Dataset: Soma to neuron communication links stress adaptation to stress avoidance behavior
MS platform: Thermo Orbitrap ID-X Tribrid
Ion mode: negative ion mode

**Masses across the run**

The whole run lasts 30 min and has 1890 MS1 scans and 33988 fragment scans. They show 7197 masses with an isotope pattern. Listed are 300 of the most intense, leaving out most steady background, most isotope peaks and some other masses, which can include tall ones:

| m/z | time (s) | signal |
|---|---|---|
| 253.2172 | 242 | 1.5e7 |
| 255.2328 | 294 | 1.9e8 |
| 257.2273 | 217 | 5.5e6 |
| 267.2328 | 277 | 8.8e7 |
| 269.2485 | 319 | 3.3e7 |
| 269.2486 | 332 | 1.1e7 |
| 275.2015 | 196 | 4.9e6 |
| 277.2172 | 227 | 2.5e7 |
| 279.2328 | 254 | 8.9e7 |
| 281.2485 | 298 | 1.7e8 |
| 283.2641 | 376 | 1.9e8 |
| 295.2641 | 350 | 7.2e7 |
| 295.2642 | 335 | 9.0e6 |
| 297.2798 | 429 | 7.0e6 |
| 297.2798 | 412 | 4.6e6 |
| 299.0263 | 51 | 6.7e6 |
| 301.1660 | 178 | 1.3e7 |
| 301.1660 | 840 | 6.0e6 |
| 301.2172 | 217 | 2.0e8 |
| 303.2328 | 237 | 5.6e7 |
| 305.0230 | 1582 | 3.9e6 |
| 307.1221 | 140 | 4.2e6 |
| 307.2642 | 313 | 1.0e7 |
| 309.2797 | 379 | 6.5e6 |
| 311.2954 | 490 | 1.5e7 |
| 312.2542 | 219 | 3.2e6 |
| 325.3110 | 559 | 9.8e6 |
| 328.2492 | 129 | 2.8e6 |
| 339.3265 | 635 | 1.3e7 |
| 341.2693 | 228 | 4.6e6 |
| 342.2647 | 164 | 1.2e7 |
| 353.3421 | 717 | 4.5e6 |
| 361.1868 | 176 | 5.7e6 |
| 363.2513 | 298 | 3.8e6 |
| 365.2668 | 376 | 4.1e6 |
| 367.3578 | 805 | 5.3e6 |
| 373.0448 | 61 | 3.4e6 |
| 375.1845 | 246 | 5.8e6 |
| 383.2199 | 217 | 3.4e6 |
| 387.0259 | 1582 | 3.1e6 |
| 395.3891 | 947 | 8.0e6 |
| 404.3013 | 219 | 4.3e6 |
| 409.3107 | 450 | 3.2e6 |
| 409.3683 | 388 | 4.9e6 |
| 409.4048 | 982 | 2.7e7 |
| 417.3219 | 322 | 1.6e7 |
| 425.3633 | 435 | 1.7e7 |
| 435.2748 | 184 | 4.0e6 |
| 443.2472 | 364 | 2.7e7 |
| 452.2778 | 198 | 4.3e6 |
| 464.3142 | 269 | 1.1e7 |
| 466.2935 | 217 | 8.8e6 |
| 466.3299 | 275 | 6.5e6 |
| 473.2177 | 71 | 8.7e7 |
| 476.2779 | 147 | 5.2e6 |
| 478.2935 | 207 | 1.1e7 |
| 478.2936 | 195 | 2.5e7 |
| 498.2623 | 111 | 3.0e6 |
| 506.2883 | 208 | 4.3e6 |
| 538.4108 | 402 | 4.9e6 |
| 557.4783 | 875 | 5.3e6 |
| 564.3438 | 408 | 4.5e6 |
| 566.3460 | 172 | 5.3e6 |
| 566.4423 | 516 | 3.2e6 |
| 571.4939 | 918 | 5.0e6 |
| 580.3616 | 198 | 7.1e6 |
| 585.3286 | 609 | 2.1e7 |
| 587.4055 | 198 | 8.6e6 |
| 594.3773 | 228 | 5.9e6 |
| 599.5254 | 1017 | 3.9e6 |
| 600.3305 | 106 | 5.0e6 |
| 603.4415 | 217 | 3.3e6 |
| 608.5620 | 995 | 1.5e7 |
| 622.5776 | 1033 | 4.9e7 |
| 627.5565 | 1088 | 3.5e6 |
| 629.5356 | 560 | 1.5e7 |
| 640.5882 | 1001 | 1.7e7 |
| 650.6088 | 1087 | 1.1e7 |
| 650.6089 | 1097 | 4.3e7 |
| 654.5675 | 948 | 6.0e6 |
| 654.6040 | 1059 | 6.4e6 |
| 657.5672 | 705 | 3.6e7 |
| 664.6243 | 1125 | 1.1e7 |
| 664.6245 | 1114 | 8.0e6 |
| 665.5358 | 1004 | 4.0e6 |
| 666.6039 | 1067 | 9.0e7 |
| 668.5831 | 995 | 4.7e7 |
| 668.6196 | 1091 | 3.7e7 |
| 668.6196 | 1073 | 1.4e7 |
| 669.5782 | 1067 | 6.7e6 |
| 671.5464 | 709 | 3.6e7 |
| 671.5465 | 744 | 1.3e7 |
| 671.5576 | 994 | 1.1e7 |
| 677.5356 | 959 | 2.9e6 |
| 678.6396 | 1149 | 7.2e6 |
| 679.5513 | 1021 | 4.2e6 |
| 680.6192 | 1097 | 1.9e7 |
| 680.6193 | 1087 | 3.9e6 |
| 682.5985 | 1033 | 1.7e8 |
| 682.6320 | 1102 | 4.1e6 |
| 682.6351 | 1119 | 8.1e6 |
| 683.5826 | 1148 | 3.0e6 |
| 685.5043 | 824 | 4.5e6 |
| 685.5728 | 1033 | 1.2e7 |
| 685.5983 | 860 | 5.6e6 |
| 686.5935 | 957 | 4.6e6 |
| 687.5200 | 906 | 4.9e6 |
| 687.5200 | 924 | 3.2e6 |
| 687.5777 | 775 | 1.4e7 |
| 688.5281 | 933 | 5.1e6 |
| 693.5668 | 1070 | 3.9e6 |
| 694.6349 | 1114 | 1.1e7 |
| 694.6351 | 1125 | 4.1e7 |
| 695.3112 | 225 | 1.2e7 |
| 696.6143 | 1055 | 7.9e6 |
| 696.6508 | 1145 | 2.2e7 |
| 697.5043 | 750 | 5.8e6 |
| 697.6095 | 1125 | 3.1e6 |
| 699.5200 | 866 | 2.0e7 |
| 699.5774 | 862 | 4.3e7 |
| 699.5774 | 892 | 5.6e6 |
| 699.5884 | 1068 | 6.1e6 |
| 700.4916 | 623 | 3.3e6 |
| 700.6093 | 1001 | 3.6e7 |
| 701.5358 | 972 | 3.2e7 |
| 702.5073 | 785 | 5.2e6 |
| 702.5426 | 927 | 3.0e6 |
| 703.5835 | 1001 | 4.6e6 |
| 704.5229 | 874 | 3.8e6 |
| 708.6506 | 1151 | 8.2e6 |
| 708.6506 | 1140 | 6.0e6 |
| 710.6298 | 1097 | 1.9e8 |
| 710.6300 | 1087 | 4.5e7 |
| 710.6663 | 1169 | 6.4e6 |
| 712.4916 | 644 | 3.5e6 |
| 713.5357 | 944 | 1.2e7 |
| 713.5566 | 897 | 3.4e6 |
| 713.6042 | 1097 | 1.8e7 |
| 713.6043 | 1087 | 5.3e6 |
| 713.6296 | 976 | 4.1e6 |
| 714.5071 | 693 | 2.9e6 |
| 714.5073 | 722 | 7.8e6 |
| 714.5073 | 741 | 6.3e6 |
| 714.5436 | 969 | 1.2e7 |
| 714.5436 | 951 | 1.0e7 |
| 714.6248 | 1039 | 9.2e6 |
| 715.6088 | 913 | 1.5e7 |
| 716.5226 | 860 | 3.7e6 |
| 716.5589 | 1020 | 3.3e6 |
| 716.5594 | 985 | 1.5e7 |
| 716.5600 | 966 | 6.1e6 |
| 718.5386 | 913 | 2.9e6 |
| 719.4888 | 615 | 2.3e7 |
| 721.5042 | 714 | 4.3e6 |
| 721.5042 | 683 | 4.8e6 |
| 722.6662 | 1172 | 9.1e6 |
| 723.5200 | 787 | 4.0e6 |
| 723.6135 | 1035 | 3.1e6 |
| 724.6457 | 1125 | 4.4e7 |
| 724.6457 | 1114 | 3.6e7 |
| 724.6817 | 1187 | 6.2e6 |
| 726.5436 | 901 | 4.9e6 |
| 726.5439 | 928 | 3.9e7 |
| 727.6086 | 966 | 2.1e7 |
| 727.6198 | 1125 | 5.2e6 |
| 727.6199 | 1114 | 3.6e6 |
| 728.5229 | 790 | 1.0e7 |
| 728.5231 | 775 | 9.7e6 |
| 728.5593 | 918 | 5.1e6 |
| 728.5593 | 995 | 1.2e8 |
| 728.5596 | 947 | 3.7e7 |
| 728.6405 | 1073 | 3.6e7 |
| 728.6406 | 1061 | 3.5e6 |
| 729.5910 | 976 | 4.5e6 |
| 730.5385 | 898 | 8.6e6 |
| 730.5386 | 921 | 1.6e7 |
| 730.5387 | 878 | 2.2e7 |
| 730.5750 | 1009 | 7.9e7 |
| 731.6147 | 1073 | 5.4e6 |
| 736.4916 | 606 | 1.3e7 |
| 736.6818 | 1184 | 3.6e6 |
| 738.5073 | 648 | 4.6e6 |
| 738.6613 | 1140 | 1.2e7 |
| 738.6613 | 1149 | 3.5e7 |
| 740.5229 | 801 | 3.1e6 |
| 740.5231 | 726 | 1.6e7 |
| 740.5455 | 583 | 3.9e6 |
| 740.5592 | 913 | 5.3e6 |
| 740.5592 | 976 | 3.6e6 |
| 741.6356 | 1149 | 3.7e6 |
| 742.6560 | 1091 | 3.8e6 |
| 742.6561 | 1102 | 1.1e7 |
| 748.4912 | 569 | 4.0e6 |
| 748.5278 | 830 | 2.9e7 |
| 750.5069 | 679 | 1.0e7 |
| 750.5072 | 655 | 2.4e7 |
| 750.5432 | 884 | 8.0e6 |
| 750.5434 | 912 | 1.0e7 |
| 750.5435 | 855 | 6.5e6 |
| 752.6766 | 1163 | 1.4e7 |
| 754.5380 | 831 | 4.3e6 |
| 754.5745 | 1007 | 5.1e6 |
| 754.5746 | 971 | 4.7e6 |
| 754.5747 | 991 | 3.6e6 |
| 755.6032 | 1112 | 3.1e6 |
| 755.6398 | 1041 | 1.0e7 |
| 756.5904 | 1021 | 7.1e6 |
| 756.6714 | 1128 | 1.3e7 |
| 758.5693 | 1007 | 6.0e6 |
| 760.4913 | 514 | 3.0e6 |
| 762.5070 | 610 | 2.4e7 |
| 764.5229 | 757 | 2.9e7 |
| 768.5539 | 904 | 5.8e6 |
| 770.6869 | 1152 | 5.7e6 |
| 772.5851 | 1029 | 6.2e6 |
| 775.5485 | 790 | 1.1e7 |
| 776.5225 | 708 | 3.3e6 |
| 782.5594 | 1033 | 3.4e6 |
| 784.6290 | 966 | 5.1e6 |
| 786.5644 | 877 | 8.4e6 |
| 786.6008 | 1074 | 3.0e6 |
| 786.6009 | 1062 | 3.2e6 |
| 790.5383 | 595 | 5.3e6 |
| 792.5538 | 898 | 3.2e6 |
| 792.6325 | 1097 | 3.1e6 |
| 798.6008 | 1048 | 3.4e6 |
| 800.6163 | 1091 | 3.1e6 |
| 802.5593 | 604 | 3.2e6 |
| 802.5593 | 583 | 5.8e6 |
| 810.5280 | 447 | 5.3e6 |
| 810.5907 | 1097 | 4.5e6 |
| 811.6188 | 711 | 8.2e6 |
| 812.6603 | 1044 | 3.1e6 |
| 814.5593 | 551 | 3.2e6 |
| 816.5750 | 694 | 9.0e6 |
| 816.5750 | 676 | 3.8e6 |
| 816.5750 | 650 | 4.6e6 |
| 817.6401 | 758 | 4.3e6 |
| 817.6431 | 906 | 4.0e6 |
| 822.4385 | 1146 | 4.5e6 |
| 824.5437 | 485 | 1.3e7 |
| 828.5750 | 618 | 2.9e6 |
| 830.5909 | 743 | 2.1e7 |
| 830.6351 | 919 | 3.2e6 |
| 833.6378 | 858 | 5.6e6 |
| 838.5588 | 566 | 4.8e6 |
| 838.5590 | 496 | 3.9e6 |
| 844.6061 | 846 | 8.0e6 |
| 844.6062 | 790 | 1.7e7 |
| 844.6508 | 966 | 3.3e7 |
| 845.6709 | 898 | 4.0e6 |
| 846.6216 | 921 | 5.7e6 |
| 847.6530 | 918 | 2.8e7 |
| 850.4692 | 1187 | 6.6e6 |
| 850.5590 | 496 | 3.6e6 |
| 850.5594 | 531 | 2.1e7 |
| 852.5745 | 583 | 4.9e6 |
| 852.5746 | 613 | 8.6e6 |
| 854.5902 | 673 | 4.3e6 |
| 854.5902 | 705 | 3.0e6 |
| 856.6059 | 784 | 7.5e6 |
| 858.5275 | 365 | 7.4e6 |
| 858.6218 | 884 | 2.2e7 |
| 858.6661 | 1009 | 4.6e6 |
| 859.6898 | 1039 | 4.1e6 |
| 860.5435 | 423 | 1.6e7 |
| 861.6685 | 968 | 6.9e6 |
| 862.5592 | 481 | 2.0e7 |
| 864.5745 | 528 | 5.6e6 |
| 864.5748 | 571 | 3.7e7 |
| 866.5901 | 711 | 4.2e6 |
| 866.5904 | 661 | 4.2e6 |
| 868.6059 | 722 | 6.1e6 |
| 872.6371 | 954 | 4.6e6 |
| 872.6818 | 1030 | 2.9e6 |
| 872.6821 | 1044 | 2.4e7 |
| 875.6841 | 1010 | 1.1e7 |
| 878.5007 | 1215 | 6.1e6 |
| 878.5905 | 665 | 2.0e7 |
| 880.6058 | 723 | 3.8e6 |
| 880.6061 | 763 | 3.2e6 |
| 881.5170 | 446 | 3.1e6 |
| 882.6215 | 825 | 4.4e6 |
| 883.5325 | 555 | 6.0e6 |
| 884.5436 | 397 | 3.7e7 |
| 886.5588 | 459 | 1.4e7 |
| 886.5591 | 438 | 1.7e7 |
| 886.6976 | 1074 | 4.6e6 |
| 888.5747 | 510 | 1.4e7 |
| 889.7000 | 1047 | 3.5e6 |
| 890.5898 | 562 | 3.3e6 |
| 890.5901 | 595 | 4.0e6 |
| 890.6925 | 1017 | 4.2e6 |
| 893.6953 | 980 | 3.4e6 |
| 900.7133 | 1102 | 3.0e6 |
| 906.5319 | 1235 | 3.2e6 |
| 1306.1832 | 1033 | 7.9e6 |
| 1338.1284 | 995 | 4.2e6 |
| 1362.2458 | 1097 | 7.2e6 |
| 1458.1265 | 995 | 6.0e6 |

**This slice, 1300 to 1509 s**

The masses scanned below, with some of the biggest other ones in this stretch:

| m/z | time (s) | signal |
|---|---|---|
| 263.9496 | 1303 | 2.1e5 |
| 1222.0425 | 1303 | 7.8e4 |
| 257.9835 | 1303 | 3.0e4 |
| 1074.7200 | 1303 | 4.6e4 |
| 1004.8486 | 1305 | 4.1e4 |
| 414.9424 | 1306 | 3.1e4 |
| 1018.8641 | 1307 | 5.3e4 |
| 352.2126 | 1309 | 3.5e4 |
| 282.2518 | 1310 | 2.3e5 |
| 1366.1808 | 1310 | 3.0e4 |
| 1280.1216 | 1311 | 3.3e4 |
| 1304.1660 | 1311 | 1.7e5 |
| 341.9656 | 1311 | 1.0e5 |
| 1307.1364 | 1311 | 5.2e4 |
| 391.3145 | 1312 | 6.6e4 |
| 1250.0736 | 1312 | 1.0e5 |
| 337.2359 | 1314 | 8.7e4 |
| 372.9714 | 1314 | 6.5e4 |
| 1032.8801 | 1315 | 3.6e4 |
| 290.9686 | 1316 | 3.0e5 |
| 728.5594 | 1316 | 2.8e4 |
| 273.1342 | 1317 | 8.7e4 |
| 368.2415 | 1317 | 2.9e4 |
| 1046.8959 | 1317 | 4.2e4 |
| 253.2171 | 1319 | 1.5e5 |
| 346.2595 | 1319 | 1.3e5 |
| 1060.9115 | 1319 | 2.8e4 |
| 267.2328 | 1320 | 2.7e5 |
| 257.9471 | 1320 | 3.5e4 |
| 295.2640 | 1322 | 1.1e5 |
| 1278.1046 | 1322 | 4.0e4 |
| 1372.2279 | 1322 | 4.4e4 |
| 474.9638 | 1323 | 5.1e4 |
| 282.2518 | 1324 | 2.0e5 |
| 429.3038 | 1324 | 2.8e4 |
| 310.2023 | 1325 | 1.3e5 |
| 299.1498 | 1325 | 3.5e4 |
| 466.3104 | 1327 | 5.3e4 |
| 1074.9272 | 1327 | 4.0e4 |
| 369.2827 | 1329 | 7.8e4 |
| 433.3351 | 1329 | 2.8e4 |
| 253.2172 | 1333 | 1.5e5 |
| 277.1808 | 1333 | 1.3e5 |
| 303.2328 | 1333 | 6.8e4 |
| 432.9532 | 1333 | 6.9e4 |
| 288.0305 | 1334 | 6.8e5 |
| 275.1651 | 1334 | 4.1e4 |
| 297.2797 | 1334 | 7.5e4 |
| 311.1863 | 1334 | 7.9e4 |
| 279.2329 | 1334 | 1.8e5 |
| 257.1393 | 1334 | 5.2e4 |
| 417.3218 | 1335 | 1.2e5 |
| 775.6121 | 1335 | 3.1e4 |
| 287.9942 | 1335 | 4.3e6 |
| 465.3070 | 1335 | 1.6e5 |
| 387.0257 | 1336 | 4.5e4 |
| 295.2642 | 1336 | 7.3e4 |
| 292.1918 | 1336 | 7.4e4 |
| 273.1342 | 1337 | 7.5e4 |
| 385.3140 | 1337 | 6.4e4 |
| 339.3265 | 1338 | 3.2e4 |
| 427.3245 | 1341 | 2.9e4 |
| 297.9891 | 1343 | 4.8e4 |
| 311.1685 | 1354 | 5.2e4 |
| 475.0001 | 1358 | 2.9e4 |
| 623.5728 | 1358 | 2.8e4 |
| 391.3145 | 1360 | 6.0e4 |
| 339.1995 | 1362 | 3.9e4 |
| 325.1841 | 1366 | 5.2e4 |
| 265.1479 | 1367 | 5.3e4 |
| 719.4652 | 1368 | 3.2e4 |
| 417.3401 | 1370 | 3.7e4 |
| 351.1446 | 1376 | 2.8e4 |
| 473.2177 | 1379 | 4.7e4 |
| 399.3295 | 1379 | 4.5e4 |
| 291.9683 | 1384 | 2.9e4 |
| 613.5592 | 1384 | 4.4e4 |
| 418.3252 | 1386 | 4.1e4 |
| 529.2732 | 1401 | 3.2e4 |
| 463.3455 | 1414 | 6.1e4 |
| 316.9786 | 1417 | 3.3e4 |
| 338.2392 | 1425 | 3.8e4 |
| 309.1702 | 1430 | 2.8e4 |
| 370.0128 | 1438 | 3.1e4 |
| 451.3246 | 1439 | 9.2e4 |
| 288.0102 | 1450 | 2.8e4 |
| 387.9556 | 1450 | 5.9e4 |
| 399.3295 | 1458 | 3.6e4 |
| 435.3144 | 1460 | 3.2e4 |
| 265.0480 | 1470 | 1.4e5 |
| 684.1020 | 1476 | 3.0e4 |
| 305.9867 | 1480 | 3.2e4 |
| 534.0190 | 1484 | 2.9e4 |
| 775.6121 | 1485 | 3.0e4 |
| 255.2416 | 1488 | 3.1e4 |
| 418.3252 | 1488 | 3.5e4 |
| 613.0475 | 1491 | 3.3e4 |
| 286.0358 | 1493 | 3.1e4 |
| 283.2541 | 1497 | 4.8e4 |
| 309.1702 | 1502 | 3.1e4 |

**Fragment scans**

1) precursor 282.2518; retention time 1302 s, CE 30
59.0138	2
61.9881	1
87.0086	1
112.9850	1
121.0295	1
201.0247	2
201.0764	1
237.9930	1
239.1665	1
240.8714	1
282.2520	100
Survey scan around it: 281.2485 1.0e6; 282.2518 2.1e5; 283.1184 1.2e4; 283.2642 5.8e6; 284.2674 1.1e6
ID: Unknown.

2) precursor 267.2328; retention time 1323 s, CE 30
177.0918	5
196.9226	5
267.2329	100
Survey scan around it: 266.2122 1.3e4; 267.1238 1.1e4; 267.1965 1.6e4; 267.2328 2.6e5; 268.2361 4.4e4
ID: Tentative composition C17H31O2-. A better scan would help confirm this.

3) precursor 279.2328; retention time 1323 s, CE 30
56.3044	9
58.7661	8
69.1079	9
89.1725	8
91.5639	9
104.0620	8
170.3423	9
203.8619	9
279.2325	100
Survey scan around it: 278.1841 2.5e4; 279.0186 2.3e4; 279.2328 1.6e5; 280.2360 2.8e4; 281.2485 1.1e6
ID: The ion is C18H31O2-. A better scan would help confirm this.

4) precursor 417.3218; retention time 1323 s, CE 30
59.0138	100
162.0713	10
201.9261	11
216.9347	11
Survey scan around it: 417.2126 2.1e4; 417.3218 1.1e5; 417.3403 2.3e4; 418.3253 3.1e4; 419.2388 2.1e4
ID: Tentative composition C23H45O6-. Confidence 0.87.
Peak assignments:
- m/z 59.0138 C2H3O2-

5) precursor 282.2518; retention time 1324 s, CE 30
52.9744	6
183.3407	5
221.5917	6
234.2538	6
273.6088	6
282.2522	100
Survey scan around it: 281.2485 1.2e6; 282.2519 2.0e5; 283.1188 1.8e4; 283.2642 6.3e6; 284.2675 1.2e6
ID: Tentative composition C18H33O2-. The selected precursor is its M+1 isotope peak.

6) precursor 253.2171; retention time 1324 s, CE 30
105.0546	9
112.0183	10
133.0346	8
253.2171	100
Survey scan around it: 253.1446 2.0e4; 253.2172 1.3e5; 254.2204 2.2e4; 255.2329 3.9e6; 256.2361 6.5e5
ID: Tentative composition C16H29O2-. A better scan would help confirm this.

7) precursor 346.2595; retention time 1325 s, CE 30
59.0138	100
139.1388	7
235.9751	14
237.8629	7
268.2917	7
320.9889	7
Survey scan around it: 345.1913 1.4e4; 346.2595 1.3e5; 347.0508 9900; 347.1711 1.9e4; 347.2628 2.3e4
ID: Tentative composition C18H36NO5-. Confidence 0.86.
Peak assignments:
- m/z 59.0138 C2H3O2-

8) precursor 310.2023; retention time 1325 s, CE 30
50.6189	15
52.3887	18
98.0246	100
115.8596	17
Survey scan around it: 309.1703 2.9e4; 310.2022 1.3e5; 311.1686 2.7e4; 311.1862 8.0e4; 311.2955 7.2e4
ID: The ion is C17H28NO4-. A better scan would help confirm this. Confidence 0.92.
Peak assignments:
- m/z 98.0246 C4H4NO2-

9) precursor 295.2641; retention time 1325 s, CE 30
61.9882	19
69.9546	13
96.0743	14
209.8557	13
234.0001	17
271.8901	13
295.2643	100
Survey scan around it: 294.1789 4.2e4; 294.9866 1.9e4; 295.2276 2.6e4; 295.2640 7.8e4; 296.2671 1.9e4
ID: The ion is C19H35O2-. A better scan would help confirm this.

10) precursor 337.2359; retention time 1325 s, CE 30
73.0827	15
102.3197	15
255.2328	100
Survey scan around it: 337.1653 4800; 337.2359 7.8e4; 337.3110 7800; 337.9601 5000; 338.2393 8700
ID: Tentative composition C18H34NaO4-. Another ion of the same compound would help confirm this. Confidence 0.80.
Peak assignments:
- m/z 255.2328 C16H31O2- (loss of C2H3NaO2)

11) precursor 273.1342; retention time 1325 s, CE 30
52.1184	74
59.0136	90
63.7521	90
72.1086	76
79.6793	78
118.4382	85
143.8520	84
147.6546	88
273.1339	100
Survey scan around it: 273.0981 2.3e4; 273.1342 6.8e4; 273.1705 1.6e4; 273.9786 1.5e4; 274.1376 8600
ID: Tentative composition C13H21O6-. A better scan would help confirm this. Some main peaks are unassigned, so the spectrum may be mixed.

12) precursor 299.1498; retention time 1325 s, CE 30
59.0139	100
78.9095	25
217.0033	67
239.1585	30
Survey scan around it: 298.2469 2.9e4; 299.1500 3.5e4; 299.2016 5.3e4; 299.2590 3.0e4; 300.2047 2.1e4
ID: Tentative composition C15H23O6-. A better scan would help confirm this. The spectrum may be mixed.

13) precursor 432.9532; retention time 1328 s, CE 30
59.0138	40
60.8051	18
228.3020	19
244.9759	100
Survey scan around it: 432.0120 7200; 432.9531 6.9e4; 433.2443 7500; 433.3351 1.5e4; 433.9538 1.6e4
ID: Reads as inorganic or metal-containing ion. A better scan would help confirm this. Confidence 0.78.

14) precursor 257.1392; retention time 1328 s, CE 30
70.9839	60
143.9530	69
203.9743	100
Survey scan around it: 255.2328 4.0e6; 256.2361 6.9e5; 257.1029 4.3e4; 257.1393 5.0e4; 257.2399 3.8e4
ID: Tentative composition C13H21O5-. A better scan would help confirm this. The spectrum may be mixed.

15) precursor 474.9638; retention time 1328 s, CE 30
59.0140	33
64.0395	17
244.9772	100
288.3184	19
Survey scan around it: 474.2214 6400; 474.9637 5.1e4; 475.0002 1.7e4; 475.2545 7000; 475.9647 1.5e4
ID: Reads as inorganic or metal-containing ion. A better scan would help confirm this. Confidence 0.78.

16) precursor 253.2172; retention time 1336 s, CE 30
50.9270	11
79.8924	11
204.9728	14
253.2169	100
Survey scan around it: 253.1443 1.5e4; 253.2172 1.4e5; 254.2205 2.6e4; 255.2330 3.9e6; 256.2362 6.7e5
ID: Tentative composition C16H29O2-. A better scan would help confirm this.

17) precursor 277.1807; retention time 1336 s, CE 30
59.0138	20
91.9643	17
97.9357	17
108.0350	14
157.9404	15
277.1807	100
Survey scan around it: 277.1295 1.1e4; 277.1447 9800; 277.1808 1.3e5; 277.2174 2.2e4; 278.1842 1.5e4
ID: Tentative composition C17H25O3-.

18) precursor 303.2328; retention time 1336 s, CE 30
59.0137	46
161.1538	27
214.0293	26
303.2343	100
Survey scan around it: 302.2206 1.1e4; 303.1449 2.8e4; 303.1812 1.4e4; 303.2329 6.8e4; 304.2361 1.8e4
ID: The ion is C20H31O2-. A better scan would help confirm this. Confidence 0.97. The spectrum may be mixed.
Peak assignments:
- m/z 303.2343 C20H31O2- (precursor)
- m/z 161.1538 C9H21O2-
- m/z 59.0137 C2H3O2-

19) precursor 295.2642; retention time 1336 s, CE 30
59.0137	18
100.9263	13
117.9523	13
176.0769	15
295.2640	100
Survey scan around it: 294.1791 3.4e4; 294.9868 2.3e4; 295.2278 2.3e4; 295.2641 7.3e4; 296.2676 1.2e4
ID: Tentative composition C19H35O2-. A better scan would help confirm this.

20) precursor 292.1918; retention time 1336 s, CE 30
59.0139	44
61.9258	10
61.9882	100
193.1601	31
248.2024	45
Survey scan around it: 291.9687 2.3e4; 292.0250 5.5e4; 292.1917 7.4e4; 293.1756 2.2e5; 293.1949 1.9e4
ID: Tentative composition C17H26NO3-. Another ion of the same compound would help confirm this. Confidence 0.84. The spectrum may be mixed.
Peak assignments:
- m/z 248.2024 C16H26NO- (loss of CO2)
- m/z 193.1601 C13H21O- (loss of C4H5NO2)
- m/z 59.0139 C2H3O2-

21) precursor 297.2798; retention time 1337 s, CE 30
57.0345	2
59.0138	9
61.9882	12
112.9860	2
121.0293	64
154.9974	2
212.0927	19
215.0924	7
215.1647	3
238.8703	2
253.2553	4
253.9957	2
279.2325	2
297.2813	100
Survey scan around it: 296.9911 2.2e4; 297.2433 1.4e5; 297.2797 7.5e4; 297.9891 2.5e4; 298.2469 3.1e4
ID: The ion is C19H37O2-. The spectrum may be mixed.

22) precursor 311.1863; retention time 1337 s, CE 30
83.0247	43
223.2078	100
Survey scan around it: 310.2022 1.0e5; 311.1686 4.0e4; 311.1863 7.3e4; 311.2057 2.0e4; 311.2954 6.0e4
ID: The ion is C17H27O5-. A better scan would help confirm this. The spectrum may be mixed.

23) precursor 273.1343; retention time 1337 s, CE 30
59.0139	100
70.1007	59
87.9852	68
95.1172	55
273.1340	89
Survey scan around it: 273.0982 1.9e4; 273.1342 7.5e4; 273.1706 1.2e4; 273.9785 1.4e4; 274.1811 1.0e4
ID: Tentative composition C13H21O6-. A better scan would help confirm this.

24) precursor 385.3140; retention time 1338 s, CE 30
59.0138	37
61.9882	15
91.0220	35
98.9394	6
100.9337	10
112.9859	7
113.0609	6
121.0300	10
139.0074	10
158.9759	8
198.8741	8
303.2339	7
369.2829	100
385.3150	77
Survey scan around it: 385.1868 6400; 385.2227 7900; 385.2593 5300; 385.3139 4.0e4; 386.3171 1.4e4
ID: Formula candidates: C23H45O2S-, score 0.09.

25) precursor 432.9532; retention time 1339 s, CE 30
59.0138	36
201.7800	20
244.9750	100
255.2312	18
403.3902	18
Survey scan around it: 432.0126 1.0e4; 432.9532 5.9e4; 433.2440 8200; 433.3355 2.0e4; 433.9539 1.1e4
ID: Reads as inorganic or metal-containing ion. A better scan would help confirm this. Confidence 0.78.

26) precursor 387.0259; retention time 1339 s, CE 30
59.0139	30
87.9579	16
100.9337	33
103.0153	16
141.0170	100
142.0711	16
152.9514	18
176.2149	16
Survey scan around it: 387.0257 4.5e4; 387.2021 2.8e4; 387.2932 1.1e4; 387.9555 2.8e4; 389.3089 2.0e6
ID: Reads as salt cluster ion (C10H15O10Na4-). Confidence 0.89. The spectrum may be mixed.

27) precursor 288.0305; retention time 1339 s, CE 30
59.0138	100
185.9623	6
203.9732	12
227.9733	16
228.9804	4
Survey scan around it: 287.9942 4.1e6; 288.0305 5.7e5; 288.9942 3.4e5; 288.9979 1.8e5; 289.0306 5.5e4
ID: Formula candidates: C7H15NO7PS-, score 0.09. The spectrum may be mixed.

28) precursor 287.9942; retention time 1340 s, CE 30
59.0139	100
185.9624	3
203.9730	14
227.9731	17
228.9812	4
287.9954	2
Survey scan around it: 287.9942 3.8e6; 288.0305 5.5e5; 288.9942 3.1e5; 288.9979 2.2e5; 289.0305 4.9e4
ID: Neutral losses: C2H4O2 to 227.9731. Formula candidates: C8H8N3O5P2-, score 0.55; C6H11NO8PS-, score 0.13. The first would be C8H9N3O5P2 as [M-H]-. If C8H8N3O5P2-: fragments: 227.9731 C6H4N3O3P2-, 203.9730 C4H4N3O3P2-, 59.0139 C2H3O2-.

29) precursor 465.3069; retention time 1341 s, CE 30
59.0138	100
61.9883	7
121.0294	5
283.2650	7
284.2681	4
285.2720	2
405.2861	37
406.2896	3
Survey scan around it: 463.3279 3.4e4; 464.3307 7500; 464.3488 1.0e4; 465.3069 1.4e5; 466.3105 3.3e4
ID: Neutral losses: C2H4O2 to 405.2861. Formula candidates: C23H45O9-, score 0.77. If C23H45O9-: assigned ions: 405.2861 C21H41O7-, 283.2650 C18H35O2-, 121.0294 C7H5O2-, 59.0138 C2H3O2-.

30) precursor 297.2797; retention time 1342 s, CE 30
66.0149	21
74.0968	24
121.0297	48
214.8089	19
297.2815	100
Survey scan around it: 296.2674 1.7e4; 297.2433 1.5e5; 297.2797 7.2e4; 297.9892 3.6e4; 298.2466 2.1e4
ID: Tentative composition C19H37O2-. The spectrum may be mixed.

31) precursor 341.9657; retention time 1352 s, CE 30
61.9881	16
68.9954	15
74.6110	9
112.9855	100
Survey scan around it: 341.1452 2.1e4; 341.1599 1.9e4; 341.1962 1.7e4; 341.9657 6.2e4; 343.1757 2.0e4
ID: Reads as inorganic or metal-containing ion. A better scan would help confirm this. Confidence 0.78.

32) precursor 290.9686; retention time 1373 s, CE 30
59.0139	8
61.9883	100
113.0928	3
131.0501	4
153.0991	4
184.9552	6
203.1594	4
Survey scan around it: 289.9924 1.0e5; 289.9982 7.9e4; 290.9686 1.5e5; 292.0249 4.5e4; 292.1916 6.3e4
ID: Formula candidates: C8H5Cl2N4O4-, score 0.19.

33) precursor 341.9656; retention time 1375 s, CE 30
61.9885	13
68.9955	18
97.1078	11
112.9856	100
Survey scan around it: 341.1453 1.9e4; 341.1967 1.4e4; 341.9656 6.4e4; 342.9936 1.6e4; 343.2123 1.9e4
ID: Reads as inorganic or metal-containing ion. A better scan would help confirm this. Confidence 0.78.

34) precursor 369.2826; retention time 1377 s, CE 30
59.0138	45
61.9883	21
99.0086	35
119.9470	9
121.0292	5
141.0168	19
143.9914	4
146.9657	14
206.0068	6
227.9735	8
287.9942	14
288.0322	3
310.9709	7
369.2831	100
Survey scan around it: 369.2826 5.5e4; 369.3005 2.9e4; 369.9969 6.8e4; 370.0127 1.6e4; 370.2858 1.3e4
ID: No confident match or formula. The spectrum may be mixed.

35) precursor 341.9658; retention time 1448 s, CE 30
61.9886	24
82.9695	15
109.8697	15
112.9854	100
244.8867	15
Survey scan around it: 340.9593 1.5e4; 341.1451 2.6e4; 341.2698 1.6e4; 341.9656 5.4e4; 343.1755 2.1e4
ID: Reads as inorganic or metal-containing ion. Confidence 0.65.

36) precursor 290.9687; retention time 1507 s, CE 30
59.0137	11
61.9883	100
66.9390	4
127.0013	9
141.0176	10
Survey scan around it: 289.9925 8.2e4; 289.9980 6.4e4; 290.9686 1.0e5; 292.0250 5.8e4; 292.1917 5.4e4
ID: Formula candidates: C8H5Cl2N4O4-, score 0.20.

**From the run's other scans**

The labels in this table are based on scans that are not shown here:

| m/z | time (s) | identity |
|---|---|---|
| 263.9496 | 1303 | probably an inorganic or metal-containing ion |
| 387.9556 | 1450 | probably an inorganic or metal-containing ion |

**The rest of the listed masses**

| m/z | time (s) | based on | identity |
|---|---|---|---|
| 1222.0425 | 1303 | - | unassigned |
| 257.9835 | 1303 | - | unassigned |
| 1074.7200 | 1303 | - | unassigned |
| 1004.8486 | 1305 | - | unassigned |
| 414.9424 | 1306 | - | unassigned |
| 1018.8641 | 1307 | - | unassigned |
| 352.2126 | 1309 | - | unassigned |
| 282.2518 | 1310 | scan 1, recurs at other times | unassigned (perhaps background, or a peak's tail) |
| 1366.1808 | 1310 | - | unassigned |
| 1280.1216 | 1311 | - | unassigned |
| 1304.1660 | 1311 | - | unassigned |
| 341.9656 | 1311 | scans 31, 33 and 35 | probably an inorganic or metal-containing ion |
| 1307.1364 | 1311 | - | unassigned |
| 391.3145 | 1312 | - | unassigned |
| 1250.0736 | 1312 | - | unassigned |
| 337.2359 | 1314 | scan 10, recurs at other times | tentatively C18H34NaO4- (perhaps background, or a peak's tail) |
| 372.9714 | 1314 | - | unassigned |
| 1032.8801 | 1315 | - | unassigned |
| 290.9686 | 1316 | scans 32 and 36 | unassigned |
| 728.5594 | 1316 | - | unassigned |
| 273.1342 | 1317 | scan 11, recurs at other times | tentatively C13H21O6- (the spectrum may be mixed) (perhaps background, or a peak's tail) |
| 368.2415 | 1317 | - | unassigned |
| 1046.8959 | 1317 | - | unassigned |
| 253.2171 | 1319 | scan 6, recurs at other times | tentatively C16H29O2- (perhaps background, or a peak's tail) |
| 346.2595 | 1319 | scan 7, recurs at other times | tentatively C18H36NO5- (perhaps background, or a peak's tail) |
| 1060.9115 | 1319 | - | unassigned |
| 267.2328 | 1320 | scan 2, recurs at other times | tentatively C17H31O2- (perhaps background, or a peak's tail) |
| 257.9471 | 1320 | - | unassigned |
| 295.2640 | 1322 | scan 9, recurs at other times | probably C19H35O2- (perhaps background, or a peak's tail) |
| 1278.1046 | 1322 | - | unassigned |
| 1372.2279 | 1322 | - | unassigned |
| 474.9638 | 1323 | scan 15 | probably an inorganic or metal-containing ion |
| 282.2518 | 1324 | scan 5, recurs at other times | perhaps an isotope peak of C18H33O2- (perhaps background, or a peak's tail) |
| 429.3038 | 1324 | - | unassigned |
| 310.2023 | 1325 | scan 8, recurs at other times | probably C17H28NO4- (perhaps background, or a peak's tail) |
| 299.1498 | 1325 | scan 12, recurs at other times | tentatively C15H23O6- (the spectrum may be mixed) (perhaps background, or a peak's tail) |
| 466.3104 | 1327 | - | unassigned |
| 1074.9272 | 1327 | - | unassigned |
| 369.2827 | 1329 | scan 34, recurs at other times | unassigned (perhaps background, or a peak's tail) |
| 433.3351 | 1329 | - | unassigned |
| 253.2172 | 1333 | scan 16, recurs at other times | tentatively C16H29O2- (perhaps background, or a peak's tail) |
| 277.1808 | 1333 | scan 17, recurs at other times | tentatively C17H25O3- (perhaps background, or a peak's tail) |
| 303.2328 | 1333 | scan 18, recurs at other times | probably C20H31O2- (the spectrum may be mixed) (perhaps background, or a peak's tail) |
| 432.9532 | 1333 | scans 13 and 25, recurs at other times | probably an inorganic or metal-containing ion (perhaps background, or a peak's tail) |
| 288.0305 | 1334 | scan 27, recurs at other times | unassigned (perhaps background, or a peak's tail) |
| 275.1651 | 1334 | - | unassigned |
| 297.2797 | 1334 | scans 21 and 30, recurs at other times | probably C19H37O2- (the spectrum may be mixed) (perhaps background, or a peak's tail) |
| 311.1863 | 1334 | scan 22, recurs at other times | probably C17H27O5- (the spectrum may be mixed) (perhaps background, or a peak's tail) |
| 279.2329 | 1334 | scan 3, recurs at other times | probably C18H31O2- (perhaps background, or a peak's tail) |
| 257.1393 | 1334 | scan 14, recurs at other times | tentatively C13H21O5- (the spectrum may be mixed) (perhaps background, or a peak's tail) |
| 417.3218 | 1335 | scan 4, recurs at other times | tentatively C23H45O6- (perhaps background, or a peak's tail) |
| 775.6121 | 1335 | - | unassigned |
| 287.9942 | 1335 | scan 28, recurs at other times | unassigned (perhaps background, or a peak's tail) |
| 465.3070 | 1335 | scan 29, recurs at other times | unassigned (perhaps background, or a peak's tail) |
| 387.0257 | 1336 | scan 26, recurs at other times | probably a salt cluster ion (perhaps background, or a peak's tail) |
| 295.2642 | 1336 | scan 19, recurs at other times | tentatively C19H35O2- (perhaps background, or a peak's tail) |
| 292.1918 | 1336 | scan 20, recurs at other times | tentatively C17H26NO3- (the spectrum may be mixed) (perhaps background, or a peak's tail) |
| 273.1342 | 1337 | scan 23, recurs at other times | tentatively C13H21O6- (perhaps background, or a peak's tail) |
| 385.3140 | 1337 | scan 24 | unassigned |
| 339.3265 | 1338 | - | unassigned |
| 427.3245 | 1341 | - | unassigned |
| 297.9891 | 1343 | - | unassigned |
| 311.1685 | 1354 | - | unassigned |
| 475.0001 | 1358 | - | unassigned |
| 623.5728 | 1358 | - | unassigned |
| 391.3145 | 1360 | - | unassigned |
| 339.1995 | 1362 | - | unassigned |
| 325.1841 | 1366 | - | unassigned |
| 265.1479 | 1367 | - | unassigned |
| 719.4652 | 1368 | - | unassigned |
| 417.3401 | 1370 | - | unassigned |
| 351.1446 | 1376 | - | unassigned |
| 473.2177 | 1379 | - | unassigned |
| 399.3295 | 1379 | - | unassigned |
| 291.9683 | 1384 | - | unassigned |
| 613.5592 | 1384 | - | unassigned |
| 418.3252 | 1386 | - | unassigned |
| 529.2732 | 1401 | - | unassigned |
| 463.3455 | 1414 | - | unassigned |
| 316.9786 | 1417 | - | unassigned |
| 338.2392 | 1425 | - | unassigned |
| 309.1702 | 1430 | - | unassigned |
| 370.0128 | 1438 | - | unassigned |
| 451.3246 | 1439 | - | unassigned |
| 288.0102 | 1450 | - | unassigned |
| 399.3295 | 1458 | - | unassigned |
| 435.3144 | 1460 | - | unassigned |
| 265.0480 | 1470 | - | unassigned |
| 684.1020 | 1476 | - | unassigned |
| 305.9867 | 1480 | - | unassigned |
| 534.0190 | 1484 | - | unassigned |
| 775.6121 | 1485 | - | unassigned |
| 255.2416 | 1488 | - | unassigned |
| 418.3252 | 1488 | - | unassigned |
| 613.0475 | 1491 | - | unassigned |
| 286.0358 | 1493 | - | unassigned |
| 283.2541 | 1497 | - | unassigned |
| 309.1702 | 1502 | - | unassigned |